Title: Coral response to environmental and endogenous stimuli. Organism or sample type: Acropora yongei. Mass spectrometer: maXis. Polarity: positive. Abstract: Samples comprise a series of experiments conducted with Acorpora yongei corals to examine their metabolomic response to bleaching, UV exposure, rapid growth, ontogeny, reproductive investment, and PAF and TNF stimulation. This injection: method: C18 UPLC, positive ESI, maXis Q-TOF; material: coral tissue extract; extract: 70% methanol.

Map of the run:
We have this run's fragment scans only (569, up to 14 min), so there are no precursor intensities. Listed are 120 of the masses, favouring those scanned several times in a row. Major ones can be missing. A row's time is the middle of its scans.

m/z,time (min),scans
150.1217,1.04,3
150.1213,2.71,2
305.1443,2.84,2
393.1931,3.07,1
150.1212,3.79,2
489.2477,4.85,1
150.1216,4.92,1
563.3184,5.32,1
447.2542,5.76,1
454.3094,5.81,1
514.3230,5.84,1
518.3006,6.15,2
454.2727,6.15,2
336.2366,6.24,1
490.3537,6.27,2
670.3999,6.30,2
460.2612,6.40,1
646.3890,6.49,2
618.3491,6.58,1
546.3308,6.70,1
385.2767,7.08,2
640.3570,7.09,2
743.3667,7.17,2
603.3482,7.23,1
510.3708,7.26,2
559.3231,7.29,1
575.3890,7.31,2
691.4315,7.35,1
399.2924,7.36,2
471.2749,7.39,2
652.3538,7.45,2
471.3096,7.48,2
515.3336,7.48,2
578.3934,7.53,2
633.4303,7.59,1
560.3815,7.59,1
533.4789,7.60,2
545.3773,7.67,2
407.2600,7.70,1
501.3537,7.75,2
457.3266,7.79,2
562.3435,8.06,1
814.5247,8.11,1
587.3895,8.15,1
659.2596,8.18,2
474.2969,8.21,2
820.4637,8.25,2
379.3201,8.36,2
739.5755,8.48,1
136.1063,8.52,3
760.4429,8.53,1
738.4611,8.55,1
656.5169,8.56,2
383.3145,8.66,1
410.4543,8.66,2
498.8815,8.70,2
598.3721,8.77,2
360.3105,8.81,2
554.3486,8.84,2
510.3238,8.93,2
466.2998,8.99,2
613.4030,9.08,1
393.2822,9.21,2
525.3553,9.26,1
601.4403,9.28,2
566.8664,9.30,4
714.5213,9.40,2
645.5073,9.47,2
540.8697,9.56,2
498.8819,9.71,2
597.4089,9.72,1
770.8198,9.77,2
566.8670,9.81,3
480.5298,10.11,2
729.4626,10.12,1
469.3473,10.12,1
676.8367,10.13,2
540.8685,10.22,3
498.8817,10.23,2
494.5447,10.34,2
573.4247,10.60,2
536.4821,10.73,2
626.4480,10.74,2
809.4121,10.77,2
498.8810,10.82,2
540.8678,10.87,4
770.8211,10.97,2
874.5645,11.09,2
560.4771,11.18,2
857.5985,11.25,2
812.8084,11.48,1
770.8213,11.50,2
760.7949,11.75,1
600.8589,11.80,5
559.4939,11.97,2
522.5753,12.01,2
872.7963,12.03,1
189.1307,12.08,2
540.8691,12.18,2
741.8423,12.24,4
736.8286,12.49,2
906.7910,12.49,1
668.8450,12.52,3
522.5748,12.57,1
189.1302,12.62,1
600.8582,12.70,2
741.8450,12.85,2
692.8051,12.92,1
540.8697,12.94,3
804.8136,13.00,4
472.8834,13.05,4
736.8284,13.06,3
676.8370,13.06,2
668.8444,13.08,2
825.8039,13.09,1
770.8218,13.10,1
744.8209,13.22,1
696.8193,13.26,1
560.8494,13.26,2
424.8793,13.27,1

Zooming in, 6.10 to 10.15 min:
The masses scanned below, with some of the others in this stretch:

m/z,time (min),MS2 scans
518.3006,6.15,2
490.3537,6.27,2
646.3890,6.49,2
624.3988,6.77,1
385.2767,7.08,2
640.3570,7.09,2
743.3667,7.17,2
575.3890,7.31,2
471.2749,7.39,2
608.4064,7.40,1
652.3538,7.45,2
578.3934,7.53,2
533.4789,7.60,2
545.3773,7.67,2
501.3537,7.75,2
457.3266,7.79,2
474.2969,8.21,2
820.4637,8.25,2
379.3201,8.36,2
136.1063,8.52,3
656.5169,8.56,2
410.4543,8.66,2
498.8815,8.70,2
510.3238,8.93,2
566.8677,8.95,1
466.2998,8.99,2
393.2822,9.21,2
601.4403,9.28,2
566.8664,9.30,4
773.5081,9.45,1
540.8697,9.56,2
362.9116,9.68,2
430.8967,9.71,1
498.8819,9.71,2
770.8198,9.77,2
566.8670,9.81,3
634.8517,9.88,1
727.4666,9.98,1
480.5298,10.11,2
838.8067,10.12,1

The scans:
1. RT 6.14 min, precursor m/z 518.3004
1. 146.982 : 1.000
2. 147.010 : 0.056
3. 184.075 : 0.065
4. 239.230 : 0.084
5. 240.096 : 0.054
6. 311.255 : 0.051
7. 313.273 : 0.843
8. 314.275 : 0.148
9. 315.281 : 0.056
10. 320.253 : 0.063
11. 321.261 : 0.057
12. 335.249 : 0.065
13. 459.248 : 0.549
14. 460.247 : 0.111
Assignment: Tentative composition C25H44NO10+. This spectrum alone may not be enough to confirm it. Confidence 0.54.
Annotated peaks:
  m/z 313.273 C19H37O3+
  m/z 311.255 C19H35O3+
  m/z 184.075 C12H10NO+

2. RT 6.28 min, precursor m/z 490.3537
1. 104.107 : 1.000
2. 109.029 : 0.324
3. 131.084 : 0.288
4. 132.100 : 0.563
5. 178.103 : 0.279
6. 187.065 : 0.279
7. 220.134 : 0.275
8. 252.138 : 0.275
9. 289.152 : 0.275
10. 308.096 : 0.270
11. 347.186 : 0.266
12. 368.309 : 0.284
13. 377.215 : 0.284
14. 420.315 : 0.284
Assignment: Tentative composition C29H48NO5+. This scan alone may not settle the call. Confidence 0.84.
Annotated peaks:
  m/z 420.315 C25H42NO4+ (loss of C4H6O)
  m/z 347.186 C20H27O5+
  m/z 252.138 C17H18NO+
  m/z 220.134 C13H18NO2+
  m/z 131.084 C10H11+
  m/z 109.029 C6H5O2+
  m/z 104.107 C5H14NO+

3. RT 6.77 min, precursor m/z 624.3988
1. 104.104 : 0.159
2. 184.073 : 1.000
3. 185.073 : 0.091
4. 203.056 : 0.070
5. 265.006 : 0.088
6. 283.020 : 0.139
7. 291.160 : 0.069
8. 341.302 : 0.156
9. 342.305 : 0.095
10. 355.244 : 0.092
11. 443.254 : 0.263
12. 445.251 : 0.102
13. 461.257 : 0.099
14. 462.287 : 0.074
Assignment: A weak lead: LPC 26:6, C34H58NO7P, [M+H]+. Confidence 0.56.
Annotated peaks:
  m/z 443.254 C23H40O6P+
  m/z 341.302 C21H41O3+
  m/z 291.160 C17H23O4+
  m/z 184.073 C5H15NO4P+

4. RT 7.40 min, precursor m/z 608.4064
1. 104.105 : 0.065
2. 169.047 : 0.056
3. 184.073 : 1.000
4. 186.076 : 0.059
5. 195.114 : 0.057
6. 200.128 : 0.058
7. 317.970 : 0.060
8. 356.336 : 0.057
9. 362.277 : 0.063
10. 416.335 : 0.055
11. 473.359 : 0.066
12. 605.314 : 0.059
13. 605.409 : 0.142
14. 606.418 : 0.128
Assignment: A weak lead: LPC 26:5, C34H60NO7P, [M+H-H2O]+. Confidence 0.57.
Annotated peaks:
  m/z 200.128 C10H18NO3+
  m/z 184.073 C5H15NO4P+

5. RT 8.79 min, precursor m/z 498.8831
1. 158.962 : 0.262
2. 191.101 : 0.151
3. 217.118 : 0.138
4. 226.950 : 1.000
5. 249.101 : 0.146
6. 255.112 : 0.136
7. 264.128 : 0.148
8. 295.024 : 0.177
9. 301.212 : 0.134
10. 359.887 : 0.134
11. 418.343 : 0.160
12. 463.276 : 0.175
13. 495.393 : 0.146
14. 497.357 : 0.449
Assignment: Likely inorganic or metal-containing ion. This scan alone may not settle the call. Confidence 0.72.

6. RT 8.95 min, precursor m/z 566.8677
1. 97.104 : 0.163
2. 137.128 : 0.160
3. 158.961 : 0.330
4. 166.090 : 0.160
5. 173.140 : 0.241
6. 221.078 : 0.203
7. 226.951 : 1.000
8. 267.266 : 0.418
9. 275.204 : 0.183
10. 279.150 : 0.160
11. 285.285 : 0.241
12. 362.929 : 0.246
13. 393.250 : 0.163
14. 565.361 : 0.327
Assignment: Likely inorganic or metal-containing ion. This scan alone may not settle the call. Confidence 0.73.

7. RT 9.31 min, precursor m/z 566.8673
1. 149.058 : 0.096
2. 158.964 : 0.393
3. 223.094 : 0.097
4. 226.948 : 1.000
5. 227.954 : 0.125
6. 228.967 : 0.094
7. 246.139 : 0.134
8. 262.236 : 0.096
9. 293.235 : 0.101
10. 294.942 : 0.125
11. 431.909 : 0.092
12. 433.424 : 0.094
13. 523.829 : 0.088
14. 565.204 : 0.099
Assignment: Likely inorganic or metal-containing ion. This scan alone may not settle the call. Confidence 0.73.

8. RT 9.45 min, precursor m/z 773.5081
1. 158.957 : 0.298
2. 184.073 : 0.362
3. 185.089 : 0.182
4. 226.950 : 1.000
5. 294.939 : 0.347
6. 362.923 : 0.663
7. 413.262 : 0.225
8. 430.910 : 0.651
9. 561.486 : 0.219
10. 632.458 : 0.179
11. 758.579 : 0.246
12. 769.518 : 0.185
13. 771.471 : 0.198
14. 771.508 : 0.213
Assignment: A weak lead: PS 34:4, C40H70NO10P, [M+NH4]+.

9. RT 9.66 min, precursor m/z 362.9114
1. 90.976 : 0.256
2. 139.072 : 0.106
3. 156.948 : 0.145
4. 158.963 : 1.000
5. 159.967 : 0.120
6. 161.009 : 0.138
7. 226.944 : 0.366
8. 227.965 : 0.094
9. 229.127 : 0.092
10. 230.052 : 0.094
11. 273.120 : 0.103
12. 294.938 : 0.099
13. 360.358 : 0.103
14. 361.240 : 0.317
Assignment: Likely inorganic or metal-containing ion. This scan alone may not settle the call. Confidence 0.73.

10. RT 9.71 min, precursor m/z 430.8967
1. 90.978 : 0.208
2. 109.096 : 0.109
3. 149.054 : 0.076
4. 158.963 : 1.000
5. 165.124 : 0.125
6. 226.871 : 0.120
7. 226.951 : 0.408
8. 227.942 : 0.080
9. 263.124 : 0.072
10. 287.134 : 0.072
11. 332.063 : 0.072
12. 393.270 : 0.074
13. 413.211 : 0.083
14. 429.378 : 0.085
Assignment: Likely inorganic or metal-containing ion. Confidence 0.80.

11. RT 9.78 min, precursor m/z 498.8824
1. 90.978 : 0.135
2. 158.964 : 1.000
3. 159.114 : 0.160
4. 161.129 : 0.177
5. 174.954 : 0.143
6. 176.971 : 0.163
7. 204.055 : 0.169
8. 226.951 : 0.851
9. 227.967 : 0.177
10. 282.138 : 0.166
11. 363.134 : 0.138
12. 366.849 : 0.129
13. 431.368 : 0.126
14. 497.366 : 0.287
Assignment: Likely inorganic or metal-containing ion. This scan alone may not settle the call. Confidence 0.70.

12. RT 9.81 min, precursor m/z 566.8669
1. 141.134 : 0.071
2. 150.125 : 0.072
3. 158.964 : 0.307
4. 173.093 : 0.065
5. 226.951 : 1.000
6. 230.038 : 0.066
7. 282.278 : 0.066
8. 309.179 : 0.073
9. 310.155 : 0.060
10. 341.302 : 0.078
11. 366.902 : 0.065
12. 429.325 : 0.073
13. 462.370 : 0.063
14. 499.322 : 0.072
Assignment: Likely inorganic or metal-containing ion. This scan alone may not settle the call. Confidence 0.73.

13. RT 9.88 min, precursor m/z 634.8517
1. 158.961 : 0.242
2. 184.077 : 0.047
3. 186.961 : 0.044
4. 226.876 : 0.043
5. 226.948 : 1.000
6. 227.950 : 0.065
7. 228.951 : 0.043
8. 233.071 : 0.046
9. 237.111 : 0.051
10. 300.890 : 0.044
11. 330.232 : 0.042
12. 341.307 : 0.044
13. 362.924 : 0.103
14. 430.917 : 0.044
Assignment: Likely inorganic or metal-containing ion. Confidence 0.80.

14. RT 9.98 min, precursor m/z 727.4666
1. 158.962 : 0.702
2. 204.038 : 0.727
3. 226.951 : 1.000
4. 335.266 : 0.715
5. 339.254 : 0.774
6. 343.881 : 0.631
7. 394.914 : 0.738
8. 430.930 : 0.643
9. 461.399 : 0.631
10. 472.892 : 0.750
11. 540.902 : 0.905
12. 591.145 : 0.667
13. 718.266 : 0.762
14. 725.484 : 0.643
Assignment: Tentative composition C41H69NaO7P+. Another ion of the same compound would help confirm this. Some main peaks are unassigned, so the spectrum may be mixed.

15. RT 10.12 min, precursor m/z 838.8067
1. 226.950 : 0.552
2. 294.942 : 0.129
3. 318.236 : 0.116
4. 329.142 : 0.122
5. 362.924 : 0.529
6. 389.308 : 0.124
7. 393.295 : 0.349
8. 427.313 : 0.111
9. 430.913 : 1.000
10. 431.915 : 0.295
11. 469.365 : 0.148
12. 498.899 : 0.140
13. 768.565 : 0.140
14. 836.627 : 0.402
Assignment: Likely salt cluster ion: C9H11N2O25Na11K+. This scan alone may not settle the call. Confidence 0.64.

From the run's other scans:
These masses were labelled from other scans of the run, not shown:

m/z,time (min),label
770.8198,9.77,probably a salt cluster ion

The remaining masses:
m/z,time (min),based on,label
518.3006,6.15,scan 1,tentatively C25H44NO10+
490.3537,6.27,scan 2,tentatively C29H48NO5+
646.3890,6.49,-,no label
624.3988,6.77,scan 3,"tentatively LPC 26:6, C34H58NO7P [M+H]+"
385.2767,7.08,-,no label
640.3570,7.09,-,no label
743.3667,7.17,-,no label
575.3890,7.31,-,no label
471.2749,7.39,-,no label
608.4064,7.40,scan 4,"tentatively LPC 26:5, C34H60NO7P [M+H-H2O]+"
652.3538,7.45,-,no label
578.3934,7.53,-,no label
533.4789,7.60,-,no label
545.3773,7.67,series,"likely a PEG-type polymer or detergent, in a series with steps of C2H4O"
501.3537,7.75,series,"likely a PEG-type polymer or detergent, in a series with steps of C2H4O"
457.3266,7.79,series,"likely a PEG-type polymer or detergent, in a series with steps of C2H4O"
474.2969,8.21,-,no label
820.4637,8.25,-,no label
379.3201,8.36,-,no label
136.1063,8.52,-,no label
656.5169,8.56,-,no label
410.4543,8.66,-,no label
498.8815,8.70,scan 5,probably an inorganic or metal-containing ion
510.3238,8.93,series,"likely a PEG-type polymer or detergent, in a series with steps of C2H4O"
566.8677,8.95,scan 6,probably an inorganic or metal-containing ion
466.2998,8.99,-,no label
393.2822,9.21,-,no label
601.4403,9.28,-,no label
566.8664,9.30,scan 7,probably an inorganic or metal-containing ion
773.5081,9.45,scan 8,"tentatively PS 34:4, C40H70NO10P [M+NH4]+"
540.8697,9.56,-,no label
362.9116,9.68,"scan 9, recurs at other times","probably an inorganic or metal-containing ion (perhaps background, or a peak's tail)"
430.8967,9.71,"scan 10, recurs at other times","probably an inorganic or metal-containing ion (perhaps background, or a peak's tail)"
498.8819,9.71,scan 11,probably an inorganic or metal-containing ion
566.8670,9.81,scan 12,probably an inorganic or metal-containing ion
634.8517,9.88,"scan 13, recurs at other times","probably an inorganic or metal-containing ion (perhaps background, or a peak's tail)"
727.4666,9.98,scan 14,tentatively C41H69NaO7P+ (the spectrum may be mixed)
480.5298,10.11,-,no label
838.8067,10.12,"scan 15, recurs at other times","probably a salt cluster ion (perhaps background, or a peak's tail)"